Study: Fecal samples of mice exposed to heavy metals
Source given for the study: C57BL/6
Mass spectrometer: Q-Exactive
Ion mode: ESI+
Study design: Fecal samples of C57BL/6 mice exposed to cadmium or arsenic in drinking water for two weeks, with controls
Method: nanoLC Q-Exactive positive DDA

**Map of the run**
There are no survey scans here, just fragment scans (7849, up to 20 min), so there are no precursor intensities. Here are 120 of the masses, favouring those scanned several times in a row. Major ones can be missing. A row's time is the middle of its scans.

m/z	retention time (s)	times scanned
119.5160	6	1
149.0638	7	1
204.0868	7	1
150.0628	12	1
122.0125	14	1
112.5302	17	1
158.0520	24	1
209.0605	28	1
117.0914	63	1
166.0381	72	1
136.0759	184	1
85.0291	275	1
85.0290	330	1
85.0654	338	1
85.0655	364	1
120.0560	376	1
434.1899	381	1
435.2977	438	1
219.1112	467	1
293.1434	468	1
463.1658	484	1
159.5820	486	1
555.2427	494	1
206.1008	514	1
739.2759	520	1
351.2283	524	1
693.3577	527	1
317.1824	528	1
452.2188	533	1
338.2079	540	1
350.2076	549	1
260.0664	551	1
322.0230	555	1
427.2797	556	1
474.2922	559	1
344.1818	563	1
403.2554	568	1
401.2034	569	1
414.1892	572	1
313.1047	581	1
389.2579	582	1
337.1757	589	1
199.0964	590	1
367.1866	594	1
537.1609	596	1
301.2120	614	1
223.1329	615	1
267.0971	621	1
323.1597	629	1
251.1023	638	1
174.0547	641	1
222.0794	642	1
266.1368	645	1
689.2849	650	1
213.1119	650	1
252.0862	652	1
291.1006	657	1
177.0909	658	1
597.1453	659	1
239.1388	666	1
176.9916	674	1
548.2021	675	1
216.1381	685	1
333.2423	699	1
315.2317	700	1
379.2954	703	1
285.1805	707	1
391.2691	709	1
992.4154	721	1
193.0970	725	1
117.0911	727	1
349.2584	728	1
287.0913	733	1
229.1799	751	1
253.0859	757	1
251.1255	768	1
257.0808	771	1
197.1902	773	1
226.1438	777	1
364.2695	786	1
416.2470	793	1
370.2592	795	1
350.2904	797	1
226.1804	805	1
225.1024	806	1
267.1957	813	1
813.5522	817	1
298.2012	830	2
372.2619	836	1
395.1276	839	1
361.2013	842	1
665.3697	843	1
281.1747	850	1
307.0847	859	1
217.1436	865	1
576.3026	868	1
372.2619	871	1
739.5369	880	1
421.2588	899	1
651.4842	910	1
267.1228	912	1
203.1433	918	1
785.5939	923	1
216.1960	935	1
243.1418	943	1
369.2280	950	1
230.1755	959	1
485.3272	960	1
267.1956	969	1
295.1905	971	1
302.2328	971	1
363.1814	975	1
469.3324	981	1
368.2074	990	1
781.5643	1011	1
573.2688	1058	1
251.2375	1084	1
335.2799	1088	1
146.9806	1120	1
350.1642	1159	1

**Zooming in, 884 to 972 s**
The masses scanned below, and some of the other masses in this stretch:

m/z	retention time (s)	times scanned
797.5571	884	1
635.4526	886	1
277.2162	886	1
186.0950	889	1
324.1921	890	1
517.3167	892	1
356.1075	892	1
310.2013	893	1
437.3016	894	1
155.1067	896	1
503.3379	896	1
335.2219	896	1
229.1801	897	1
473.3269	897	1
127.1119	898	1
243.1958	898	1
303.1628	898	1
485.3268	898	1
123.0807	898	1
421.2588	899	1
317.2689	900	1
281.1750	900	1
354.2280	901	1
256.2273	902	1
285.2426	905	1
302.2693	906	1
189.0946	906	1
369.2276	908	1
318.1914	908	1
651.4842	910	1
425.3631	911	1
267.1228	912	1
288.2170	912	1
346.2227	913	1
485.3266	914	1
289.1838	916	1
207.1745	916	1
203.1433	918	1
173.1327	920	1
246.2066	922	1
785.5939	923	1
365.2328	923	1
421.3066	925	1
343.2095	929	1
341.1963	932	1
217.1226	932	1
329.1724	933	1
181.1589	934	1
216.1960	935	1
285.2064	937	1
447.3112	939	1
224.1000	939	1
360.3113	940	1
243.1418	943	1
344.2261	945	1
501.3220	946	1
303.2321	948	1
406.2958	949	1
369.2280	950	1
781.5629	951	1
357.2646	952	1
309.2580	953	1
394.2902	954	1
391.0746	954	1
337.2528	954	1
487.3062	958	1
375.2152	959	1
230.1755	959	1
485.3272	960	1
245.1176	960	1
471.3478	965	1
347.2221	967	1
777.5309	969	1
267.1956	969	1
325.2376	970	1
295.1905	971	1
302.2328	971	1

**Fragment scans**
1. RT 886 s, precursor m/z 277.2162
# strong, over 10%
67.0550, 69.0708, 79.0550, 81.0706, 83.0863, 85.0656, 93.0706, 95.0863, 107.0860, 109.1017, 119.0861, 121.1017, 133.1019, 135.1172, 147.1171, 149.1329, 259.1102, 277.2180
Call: C18H30O3, seen as [M+H-H2O]+: FA 18:3;O. Class: fatty acid.
Fragment ions:
67.0550 C5H7+
69.0708 C5H9+
79.0550 C6H7+
81.0706 C6H9+
83.0863 C6H11+
85.0656 C5H9O+
93.0706 C7H9+
95.0863 C7H11+
107.0860 C8H11+
109.1017 C8H13+
119.0861 C9H11+
121.1017 C9H13+
133.1019 C10H13+
135.1172 C10H15+
147.1171 C11H15+
149.1329 C11H17+
277.2180 precursor

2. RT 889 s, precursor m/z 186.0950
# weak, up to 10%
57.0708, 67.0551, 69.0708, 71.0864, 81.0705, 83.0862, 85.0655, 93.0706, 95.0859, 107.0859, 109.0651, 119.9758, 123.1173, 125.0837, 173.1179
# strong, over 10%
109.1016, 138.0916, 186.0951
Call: Composition C9H16NOS+; not identified further. Confidence 0.97.
Fragment ions:
57.0708 C4H9+
67.0551 C5H7+
69.0708 C5H9+
71.0864 C5H11+
81.0705 C6H9+
83.0862 C6H11+
85.0655 C5H9O+
93.0706 C7H9+ (loss of C2H7NOS)
95.0859 C7H11+ (loss of C2H5NOS)
107.0859 C8H11+ (loss of CH5NOS)
109.0651 C7H9O+ (loss of C2H7NS)
109.1016 C8H13+ (loss of CH3NOS)
123.1173 C9H15+ (loss of HNOS)
138.0916 C8H12NO+ (loss of CH4S)
186.0951 precursor

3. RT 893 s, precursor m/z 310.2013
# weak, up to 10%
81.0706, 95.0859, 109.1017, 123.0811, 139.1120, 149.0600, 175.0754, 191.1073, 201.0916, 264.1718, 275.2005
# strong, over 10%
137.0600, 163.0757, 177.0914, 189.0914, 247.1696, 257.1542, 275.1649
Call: Likely formula C17H24O4 ([M+NH4]+, ion C17H28NO4+). Confidence 0.99.
Fragment ions:
81.0706 C6H9+
137.0600 C8H9O2+
149.0600 C9H9O2+
163.0757 C10H11O2+
177.0914 C11H13O2+
191.1073 C12H15O2+
247.1696 C16H23O2+ (loss of CH5NO2)
257.1542 C17H21O2+ (loss of 2 H2O + NH3)
275.1649 C17H23O3+ (loss of H2O + NH3)
Structure candidates for C17H24O4 [M+NH4]+, most likely first:
0.28 Cc1cc(O)cc2c1OC(C)(CCCC(C)C(=O)O)CC2
0.06 Cc1cc(O)cc2c1OC(C)(CCC=C(CO)CO)CC2
0.05 CCC(CC1(C)CCc2cc(O)c(C)c(C)c2O1)C(=O)O
0.03 Cc1c(O)cc2c(c1C)OC(C)(CCCCC(=O)O)CC2
0.58 none of these

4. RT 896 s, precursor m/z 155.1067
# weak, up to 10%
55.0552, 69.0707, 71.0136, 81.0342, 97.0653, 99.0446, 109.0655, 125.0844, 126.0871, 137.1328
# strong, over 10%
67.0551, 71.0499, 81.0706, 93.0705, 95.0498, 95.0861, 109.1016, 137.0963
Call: Likely formula C9H14O2 ([M+H]+, ion C9H15O2+). Confidence 0.82.
Fragment ions:
55.0552 C4H7+
67.0551 C5H7+ (loss of C4H8O2)
69.0707 C5H9+ (loss of C4H6O2)
71.0136 C3H3O2+ (loss of C6H12)
71.0499 C4H7O+ (loss of C5H8O)
81.0342 C5H5O+ (loss of C4H10O)
81.0706 C6H9+ (loss of C3H6O2)
93.0705 C7H9+ (loss of C2H6O2)
95.0498 C6H7O+ (loss of C3H8O)
95.0861 C7H11+ (loss of C2H4O2)
97.0653 C6H9O+ (loss of C3H6O)
99.0446 C5H7O2+ (loss of C4H8)
109.0655 C7H9O+ (loss of C2H6O)
109.1016 C8H13+ (loss of CH2O2)
137.0963 C9H13O+ (loss of H2O)
Structure candidates for C9H14O2 [M+H]+, most likely first:
0.21 5-pent-1-enyloxolan-2-one, CCCC=CC1CCC(=O)O1
0.79 none of these

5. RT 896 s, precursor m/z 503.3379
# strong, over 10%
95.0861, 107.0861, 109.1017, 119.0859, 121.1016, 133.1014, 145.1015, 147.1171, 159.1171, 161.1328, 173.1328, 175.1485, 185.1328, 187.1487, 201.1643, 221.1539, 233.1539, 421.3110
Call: [M+H]+ of C30H46O6. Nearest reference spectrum ilexgeninA, CC1CCC2(C(=O)O)CCC3(C)C(=CCC4C5(C)CCC(O)C(C)(C(=O)O)C5CCC43C)C2C1(C)O; the fit is partial, so an isomer is as likely.
Fragment ions:
95.0861 C7H11+
107.0861 C8H11+
109.1017 C8H13+
119.0859 C9H11+
121.1016 C9H13+
133.1014 C10H13+
145.1015 C11H13+
147.1171 C11H15+
159.1171 C12H15+
161.1328 C12H17+
173.1328 C13H17+
175.1485 C13H19+
185.1328 C14H17+
187.1487 C14H19+
201.1643 C15H21+
221.1539 C14H21O2+
421.3110 C29H41O2+

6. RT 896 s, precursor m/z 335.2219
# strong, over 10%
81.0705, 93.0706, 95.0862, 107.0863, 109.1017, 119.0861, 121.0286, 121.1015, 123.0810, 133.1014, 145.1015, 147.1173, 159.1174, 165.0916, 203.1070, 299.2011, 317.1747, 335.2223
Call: Likely formula C20H30O4 ([M+H]+, ion C20H31O4+). Confidence 0.72.
Fragment ions:
81.0705 C6H9+
93.0706 C7H9+
95.0862 C7H11+
107.0863 C8H11+
109.1017 C8H13+
119.0861 C9H11+
121.0286 C7H5O2+
121.1015 C9H13+
123.0810 C8H11O+
133.1014 C10H13+
145.1015 C11H13+
147.1173 C11H15+
159.1174 C12H15+
165.0916 C10H13O2+
203.1070 C13H15O2+
299.2011 C20H27O2+ (loss of 2 H2O)
335.2223 precursor

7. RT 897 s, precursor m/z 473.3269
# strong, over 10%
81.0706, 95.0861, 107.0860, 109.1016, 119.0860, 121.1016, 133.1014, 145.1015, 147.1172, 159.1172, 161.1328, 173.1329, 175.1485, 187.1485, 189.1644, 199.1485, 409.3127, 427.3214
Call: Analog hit: Platanic acid | CC(=O)C1CCC2(C(=O)O)CCC3(C)C(CCC4C5(C)CCC(O)C(C)(C)C5CCC43C)C12 | [M+H]+ | delta +13.9793 | +O -H2. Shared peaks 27, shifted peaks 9. So [M+H]+ of C29H44O5. Reads as CH2 oxidized to a carbonyl. Treat the relationship as a lead only.
Fragment ions:
81.0706 C6H9+
95.0861 C7H11+
107.0860 C8H11+
109.1016 C8H13+
119.0860 C9H11+
121.1016 C9H13+
133.1014 C10H13+
145.1015 C11H13+
147.1172 C11H15+
159.1172 C12H15+
161.1328 C12H17+
173.1329 C13H17+
175.1485 C13H19+
187.1485 C14H19+
189.1644 C14H21+
409.3127 C28H41O2+ (loss of CH2O2 + H2O)
427.3214 C28H43O3+ (loss of CH2O2)

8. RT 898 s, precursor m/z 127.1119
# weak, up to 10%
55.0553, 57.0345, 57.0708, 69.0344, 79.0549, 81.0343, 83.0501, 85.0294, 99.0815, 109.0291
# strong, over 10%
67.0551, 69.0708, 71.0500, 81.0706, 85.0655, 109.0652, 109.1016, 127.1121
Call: Composition C8H15O+; not identified further. Confidence 1.00.
Fragment ions:
57.0345 C3H5O+ (loss of C5H10)
57.0708 C4H9+ (loss of C4H6O)
67.0551 C5H7+ (loss of C3H8O)
69.0708 C5H9+ (loss of C3H6O)
71.0500 C4H7O+ (loss of C4H8)
79.0549 C6H7+
81.0706 C6H9+ (loss of C2H6O)
83.0501 C5H7O+ (loss of C3H8)
85.0655 C5H9O+ (loss of C3H6)
109.1016 C8H13+ (loss of H2O)
127.1121 precursor

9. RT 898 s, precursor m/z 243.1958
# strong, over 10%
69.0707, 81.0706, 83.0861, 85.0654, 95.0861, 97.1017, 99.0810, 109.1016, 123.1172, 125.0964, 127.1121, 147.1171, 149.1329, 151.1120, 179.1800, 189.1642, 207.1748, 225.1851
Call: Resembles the [M+H-H2O]+ spectrum of 12-Hydroxy lauric acid (O=C(O)CCCCCCCCCCCO, m/z 199.1693); the precursor differs by +C2H4O. (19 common, 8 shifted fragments) That gives C14H27O3+. The formula is firmer than the structure.
Fragment ions:
69.0707 C5H9+
81.0706 C6H9+
83.0861 C6H11+
85.0654 C5H9O+
95.0861 C7H11+
97.1017 C7H13+
99.0810 C6H11O+
109.1016 C8H13+
123.1172 C9H15+
125.0964 C8H13O+
127.1121 C8H15O+
207.1748 C14H23O+ (loss of 2 H2O)
225.1851 C14H25O2+ (loss of H2O)

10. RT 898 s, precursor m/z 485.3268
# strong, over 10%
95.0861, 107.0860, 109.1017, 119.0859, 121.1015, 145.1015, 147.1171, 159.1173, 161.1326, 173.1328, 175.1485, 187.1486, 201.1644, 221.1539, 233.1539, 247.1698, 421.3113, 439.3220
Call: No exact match. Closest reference: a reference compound, C=C(C)C1CCC2(C(=O)O)CCC3(C)C(CCC4C5(C)CCC(=O)C(C)(C)C5C(O)CC43C)C12 ([M+H]+ 471.3469), shifted by +13.9793 (+O -H2). (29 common, 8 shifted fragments) Ion C30H45O5+, neutral C30H44O5. Suggests CH2 oxidized to a carbonyl. The scaffold is a hypothesis.
Fragment ions:
95.0861 C7H11+
107.0860 C8H11+
109.1017 C8H13+
119.0859 C9H11+
121.1015 C9H13+
145.1015 C11H13+
147.1171 C11H15+
159.1173 C12H15+
161.1326 C12H17+
173.1328 C13H17+
175.1485 C13H19+
187.1486 C14H19+
201.1644 C15H21+
233.1539 C15H21O2+
421.3113 C29H41O2+ (loss of CH2O2 + H2O)

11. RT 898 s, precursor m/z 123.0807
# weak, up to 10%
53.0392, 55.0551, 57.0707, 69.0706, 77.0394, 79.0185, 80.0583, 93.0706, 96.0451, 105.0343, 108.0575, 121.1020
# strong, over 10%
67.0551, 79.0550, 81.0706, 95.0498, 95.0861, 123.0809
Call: Likely formula C8H10O ([M+H]+, ion C8H11O+). Confidence 0.99.
Fragment ions:
67.0551 C5H7+ (loss of C3H4O)
79.0185 C5H3O+ (loss of C3H8)
79.0550 C6H7+ (loss of C2H4O)
81.0706 C6H9+ (loss of C2H2O)
95.0498 C6H7O+ (loss of C2H4)
95.0861 C7H11+ (loss of CO)
123.0809 precursor
Structure candidates for C8H10O [M+H]+, most likely first:
0.07 4-Ethylphenol, CCc1ccc(O)cc1
0.07 1-Phenylethanol, CC(O)c1ccccc1
0.04 2-Ethylphenol, CCc1ccccc1O
0.03 2-Methylbenzyl alcohol, Cc1ccccc1CO
0.79 none of these

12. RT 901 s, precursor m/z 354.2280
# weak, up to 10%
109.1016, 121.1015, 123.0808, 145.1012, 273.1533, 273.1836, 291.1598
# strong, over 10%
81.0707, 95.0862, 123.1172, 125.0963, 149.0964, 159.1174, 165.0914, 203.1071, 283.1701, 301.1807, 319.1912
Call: Likely formula C19H28O5 ([M+NH4]+, ion C19H32NO5+). Confidence 0.93.
Fragment ions:
81.0707 C6H9+
95.0862 C7H11+
109.1016 C8H13+
121.1015 C9H13+
123.0808 C8H11O+
123.1172 C9H15+
125.0963 C8H13O+
145.1012 C11H13+
149.0964 C10H13O+
159.1174 C12H15+
165.0914 C10H13O2+
283.1701 C19H23O2+
291.1598 C17H23O4+
301.1807 C19H25O3+ (loss of 2 H2O + NH3)
319.1912 C19H27O4+ (loss of H2O + NH3)

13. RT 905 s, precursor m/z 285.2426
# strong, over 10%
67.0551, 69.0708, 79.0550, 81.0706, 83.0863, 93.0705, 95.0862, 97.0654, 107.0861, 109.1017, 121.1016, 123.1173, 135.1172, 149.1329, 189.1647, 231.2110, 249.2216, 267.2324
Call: Level 3: related to FA 18:2;O, with -C (-12.0000 Da). 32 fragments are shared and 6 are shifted. So [M+H]+ of C17H32O3. The link is tentative.
Fragment ions:
67.0551 C5H7+
69.0708 C5H9+
79.0550 C6H7+
81.0706 C6H9+
83.0863 C6H11+
93.0705 C7H9+
95.0862 C7H11+
97.0654 C6H9O+
107.0861 C8H11+
109.1017 C8H13+
121.1016 C9H13+
123.1173 C9H15+
135.1172 C10H15+
149.1329 C11H17+
231.2110 C17H27+ (loss of 3 H2O)
249.2216 C17H29O+ (loss of 2 H2O)
267.2324 C17H31O2+ (loss of H2O)

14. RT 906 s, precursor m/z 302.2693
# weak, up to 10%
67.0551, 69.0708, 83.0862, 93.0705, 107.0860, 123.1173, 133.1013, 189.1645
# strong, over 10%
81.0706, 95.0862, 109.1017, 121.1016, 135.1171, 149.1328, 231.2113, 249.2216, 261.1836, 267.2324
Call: Appears at about the same time as scan 13, and the two masses fit one molecule, C17H32O3, as [M+H]+ there and [M+NH4]+ here. So this ion is probably C17H36NO3+.
Fragment ions:
67.0551 C5H7+
69.0708 C5H9+
81.0706 C6H9+
83.0862 C6H11+
93.0705 C7H9+
95.0862 C7H11+
107.0860 C8H11+
109.1017 C8H13+
121.1016 C9H13+
123.1173 C9H15+
133.1013 C10H13+
135.1171 C10H15+
149.1328 C11H17+
189.1645 C14H21+
231.2113 C17H27+
249.2216 C17H29O+ (loss of 2 H2O + NH3)
267.2324 C17H31O2+ (loss of H2O + NH3)

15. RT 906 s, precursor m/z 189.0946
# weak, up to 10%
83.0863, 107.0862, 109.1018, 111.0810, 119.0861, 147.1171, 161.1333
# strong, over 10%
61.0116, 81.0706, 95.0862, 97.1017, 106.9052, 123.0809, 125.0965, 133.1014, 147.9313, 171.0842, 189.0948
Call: Composition C9H17O2S+; not identified further. Possibly formed in the source. Confidence 0.98.
Fragment ions:
61.0116 C2H5S+
81.0706 C6H9+
83.0863 C6H11+
95.0862 C7H11+ (loss of C2H6O2S)
97.1017 C7H13+ (loss of C2H4O2S)
107.0862 C8H11+
109.1018 C8H13+ (loss of CH4O2S)
111.0810 C7H11O+ (loss of C2H6OS)
119.0861 C9H11+
123.0809 C8H11O+
125.0965 C8H13O+ (loss of CH4OS)
171.0842 C9H15OS+ (loss of H2O)
189.0948 precursor

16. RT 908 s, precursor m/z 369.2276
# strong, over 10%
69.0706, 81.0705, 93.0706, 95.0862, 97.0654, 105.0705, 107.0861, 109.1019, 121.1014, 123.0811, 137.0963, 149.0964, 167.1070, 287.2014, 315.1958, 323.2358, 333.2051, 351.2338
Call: Composition C20H33O6+; not identified further. Confidence 0.95.
Fragment ions:
69.0706 C5H9+
81.0705 C6H9+
93.0706 C7H9+
95.0862 C7H11+
97.0654 C6H9O+
105.0705 C8H9+
107.0861 C8H11+
109.1019 C8H13+
121.1014 C9H13+
123.0811 C8H11O+
137.0963 C9H13O+
149.0964 C10H13O+
167.1070 C10H15O2+
287.2014 C19H27O2+
315.1958 C20H27O3+ (loss of 3 H2O)

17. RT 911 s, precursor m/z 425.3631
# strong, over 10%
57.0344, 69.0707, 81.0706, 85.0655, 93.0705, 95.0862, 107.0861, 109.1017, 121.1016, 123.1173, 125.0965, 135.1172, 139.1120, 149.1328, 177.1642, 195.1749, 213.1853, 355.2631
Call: Composition C26H49O4+; not identified further. Confidence 1.00.
Fragment ions:
57.0344 C3H5O+
69.0707 C5H9+
81.0706 C6H9+
85.0655 C5H9O+
93.0705 C7H9+
95.0862 C7H11+
107.0861 C8H11+
109.1017 C8H13+
121.1016 C9H13+
123.1173 C9H15+
125.0965 C8H13O+
135.1172 C10H15+
139.1120 C9H15O+
149.1328 C11H17+
177.1642 C13H21+
195.1749 C13H23O+
213.1853 C13H25O2+

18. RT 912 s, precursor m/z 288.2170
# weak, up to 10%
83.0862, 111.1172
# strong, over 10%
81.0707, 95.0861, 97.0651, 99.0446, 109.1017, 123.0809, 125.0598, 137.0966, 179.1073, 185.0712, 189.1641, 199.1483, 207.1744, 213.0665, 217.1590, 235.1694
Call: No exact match. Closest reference: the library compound, NC(CCCCCC(=O)O)CCCCC(=O)O ([M+H]+ 246.1700), shifted by +42.0470 (+C3H6). (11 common, 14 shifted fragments) Ion C15H30NO4+, neutral C15H29NO4. The formula is firmer than the structure.
Fragment ions:
81.0707 C6H9+
83.0862 C6H11+
95.0861 C7H11+
97.0651 C6H9O+
109.1017 C8H13+
111.1172 C8H15+
137.0966 C9H13O+
189.1641 C14H21+
199.1483 C15H19+
207.1744 C14H23O+
217.1590 C15H21O+
235.1694 C15H23O2+ (loss of 2 H2O + NH3)

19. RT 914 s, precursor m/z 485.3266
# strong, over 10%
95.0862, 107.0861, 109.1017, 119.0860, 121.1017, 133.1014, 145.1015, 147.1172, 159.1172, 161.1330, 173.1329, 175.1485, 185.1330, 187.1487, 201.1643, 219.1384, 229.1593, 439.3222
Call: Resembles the [M+H]+ spectrum of ilexgeninA (CC1CCC2(C(=O)O)CCC3(C)C(=CCC4C5(C)CCC(O)C(C)(C(=O)O)C5CCC43C)C2C1(C)O, m/z 503.3367); the precursor differs by -H2O. 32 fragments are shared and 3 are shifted. That gives C30H45O5+. Likely change: water lost: an anhydro form, or an in-source dehydration ion of the same compound. The formula is firmer than the structure.
Fragment ions:
95.0862 C7H11+
107.0861 C8H11+
109.1017 C8H13+
119.0860 C9H11+
121.1017 C9H13+
133.1014 C10H13+
145.1015 C11H13+
147.1172 C11H15+
159.1172 C12H15+
161.1330 C12H17+
173.1329 C13H17+
175.1485 C13H19+
185.1330 C14H17+
187.1487 C14H19+
201.1643 C15H21+
219.1384 C14H19O2+
229.1593 C16H21O+
439.3222 C29H43O3+ (loss of CH2O2)

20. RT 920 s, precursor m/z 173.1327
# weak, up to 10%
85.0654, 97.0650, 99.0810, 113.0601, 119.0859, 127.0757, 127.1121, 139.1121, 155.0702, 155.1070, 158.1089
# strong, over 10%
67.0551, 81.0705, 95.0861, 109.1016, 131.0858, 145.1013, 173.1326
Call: Composition C13H17+; not identified further. Confidence 0.99.
Fragment ions:
67.0551 C5H7+
81.0705 C6H9+ (loss of C7H8)
95.0861 C7H11+ (loss of C6H6)
109.1016 C8H13+ (loss of C5H4)
119.0859 C9H11+ (loss of C4H6)
131.0858 C10H11+ (loss of C3H6)
145.1013 C11H13+ (loss of C2H4)
173.1326 precursor

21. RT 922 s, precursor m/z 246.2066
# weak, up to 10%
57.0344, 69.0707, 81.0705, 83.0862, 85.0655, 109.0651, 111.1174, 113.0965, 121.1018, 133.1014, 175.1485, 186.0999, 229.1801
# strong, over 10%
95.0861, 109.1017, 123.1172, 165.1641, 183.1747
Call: Composition C13H28NO3+; not identified further. Confidence 1.00.
Fragment ions:
57.0344 C3H5O+
69.0707 C5H9+
81.0705 C6H9+
83.0862 C6H11+
85.0655 C5H9O+
95.0861 C7H11+
109.1017 C8H13+
111.1174 C8H15+
123.1172 C9H15+
165.1641 C12H21+
183.1747 C12H23O+ (loss of CH5NO2)
229.1801 C13H25O3+ (loss of NH3)

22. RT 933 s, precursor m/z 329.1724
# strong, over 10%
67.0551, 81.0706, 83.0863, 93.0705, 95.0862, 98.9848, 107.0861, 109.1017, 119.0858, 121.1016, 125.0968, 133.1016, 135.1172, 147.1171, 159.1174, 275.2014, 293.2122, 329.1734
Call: Likely formula C18H26O4 ([M+Na]+, ion C18H26NaO4+). Another ion of the same compound would help confirm this. Confidence 0.93.
Fragment ions:
67.0551 C5H7+
81.0706 C6H9+
83.0863 C6H11+
93.0705 C7H9+
95.0862 C7H11+
107.0861 C8H11+
109.1017 C8H13+
119.0858 C9H11+
121.1016 C9H13+
125.0968 C8H13O+
133.1016 C10H13+
135.1172 C10H15+
147.1171 C11H15+
159.1174 C12H15+
329.1734 precursor

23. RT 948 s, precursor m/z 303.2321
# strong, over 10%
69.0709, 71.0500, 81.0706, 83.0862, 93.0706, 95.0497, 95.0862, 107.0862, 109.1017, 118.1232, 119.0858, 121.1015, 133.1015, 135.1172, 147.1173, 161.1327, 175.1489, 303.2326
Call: Composition C20H31O2+; not identified further. Confidence 1.00.
Fragment ions:
69.0709 C5H9+
71.0500 C4H7O+
81.0706 C6H9+
83.0862 C6H11+
93.0706 C7H9+
95.0497 C6H7O+
95.0862 C7H11+
107.0862 C8H11+
109.1017 C8H13+
119.0858 C9H11+
121.1015 C9H13+
133.1015 C10H13+
135.1172 C10H15+
147.1173 C11H15+
161.1327 C12H17+
175.1489 C13H19+
303.2326 precursor

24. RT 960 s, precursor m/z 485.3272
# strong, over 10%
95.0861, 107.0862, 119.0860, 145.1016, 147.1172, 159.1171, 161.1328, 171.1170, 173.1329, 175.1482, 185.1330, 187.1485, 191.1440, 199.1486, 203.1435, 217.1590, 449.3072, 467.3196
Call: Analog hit: Arjungenin | CC1(C)CCC2(C(=O)O)CCC3(C)C(=CCC4C5(C)CC(O)C(O)C(C)(CO)C5CCC43C)C2C1O | [M+H-H2O]+ | delta -2.0157 | -H2. 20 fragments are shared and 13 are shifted. That gives C30H45O5+. Treat the relationship as a lead only.
Fragment ions:
95.0861 C7H11+
107.0862 C8H11+
119.0860 C9H11+
145.1016 C11H13+
147.1172 C11H15+
159.1171 C12H15+
161.1328 C12H17+
171.1170 C13H15+
173.1329 C13H17+
175.1482 C13H19+
185.1330 C14H17+
187.1485 C14H19+
191.1440 C13H19O+
199.1486 C15H19+
203.1435 C14H19O+
217.1590 C15H21O+
449.3072 C30H41O3+ (loss of 2 H2O)

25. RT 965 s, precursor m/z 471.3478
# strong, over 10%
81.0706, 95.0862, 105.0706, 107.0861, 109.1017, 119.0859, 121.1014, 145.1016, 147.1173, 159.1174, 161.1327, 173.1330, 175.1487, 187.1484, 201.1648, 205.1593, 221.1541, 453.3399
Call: The ion is best explained as C30H47O4+.
Fragment ions:
81.0706 C6H9+
95.0862 C7H11+
105.0706 C8H9+
107.0861 C8H11+
109.1017 C8H13+
119.0859 C9H11+
121.1014 C9H13+
145.1016 C11H13+
147.1173 C11H15+
159.1174 C12H15+
161.1327 C12H17+
173.1330 C13H17+
175.1487 C13H19+
187.1484 C14H19+
201.1648 C15H21+
205.1593 C14H21O+
221.1541 C14H21O2+
453.3399 C30H45O3+ (loss of H2O)

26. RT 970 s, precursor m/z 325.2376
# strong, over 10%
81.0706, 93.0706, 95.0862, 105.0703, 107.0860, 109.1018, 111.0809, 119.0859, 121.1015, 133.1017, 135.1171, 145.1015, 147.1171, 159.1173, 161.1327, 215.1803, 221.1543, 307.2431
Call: Composition C19H33O4+; not identified further. Confidence 0.99.
Fragment ions:
81.0706 C6H9+
93.0706 C7H9+
95.0862 C7H11+
105.0703 C8H9+
107.0860 C8H11+
109.1018 C8H13+
111.0809 C7H11O+
119.0859 C9H11+
121.1015 C9H13+
133.1017 C10H13+
135.1171 C10H15+
145.1015 C11H13+
147.1171 C11H15+
159.1173 C12H15+
161.1327 C12H17+
215.1803 C16H23+
221.1543 C14H21O2+

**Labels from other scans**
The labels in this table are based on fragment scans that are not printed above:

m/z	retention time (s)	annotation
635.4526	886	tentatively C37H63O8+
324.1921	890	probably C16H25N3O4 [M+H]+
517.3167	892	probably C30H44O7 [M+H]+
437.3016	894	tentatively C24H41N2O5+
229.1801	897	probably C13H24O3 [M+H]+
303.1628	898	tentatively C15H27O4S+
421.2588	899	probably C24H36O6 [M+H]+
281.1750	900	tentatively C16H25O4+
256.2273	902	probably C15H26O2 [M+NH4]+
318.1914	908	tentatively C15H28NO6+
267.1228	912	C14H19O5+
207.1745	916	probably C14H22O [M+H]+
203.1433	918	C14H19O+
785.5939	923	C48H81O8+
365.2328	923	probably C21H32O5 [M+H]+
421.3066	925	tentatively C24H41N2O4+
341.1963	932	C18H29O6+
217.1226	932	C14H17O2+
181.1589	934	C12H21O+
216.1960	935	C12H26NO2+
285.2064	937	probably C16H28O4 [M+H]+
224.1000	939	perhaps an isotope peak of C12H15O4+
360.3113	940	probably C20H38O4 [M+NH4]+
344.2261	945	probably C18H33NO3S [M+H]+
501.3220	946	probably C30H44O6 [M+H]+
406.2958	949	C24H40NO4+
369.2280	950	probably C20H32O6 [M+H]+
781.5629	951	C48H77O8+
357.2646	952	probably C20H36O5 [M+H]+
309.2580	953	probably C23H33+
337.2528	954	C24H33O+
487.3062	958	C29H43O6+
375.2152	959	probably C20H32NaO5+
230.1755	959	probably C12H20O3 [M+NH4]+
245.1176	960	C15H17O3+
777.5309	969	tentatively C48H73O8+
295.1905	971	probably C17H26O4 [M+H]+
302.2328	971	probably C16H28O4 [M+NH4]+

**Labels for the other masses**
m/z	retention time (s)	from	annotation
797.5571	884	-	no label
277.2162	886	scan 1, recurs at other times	putatively FA 18:3;O, C18H30O3 [M+H-H2O]+ (perhaps background, or a peak's tail)
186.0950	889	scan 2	C9H16NOS+
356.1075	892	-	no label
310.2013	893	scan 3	probably C17H24O4 [M+NH4]+
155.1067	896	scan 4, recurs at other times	probably C9H14O2 [M+H]+ (perhaps background, or a peak's tail)
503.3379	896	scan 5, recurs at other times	tentatively ilexgeninA or an isomer, C30H46O6 [M+H]+ (perhaps background, or a peak's tail)
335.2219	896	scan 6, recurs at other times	probably C20H30O4 [M+H]+ (perhaps background, or a peak's tail)
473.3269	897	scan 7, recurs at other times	probably C29H44O5 [M+H]+ (perhaps background, or a peak's tail)
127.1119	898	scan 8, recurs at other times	C8H15O+ (perhaps background, or a peak's tail)
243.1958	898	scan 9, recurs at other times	C14H27O3+ (perhaps background, or a peak's tail)
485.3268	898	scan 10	probably C30H44O5 [M+H]+
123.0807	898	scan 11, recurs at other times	probably C8H10O [M+H]+ (perhaps background, or a peak's tail)
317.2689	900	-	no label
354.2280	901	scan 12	probably C19H28O5 [M+NH4]+
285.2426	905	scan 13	probably C17H32O3 [M+H]+
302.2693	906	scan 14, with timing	probably [M+NH4]+ of the molecule that gives 285.2426 (C17H32O3)
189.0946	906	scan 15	C9H17O2S+
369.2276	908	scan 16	C20H33O6+
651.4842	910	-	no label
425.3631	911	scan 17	C26H49O4+
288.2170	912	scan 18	probably C15H29NO4 [M+H]+
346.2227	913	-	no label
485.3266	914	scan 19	C30H45O5+
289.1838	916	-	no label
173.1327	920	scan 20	C13H17+
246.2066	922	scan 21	C13H28NO3+
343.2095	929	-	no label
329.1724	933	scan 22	probably C18H26O4 [M+Na]+
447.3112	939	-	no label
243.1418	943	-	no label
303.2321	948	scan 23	C20H31O2+
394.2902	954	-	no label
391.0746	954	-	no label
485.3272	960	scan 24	C30H45O5+
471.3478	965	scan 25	C30H47O4+
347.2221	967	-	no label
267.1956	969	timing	probably [M+H-H2O]+ of the molecule that gives 302.2328 (C16H28O4)
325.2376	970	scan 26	C19H33O4+

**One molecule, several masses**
- At 905 s, 2 masses probably come from one molecule, C17H32O3: 285.2426 [M+H]+ and 302.2693 [M+NH4]+.
- At 971 s, 2 masses probably come from one molecule, C16H28O4: 302.2328 [M+NH4]+ and 267.1956 [M+H-H2O]+.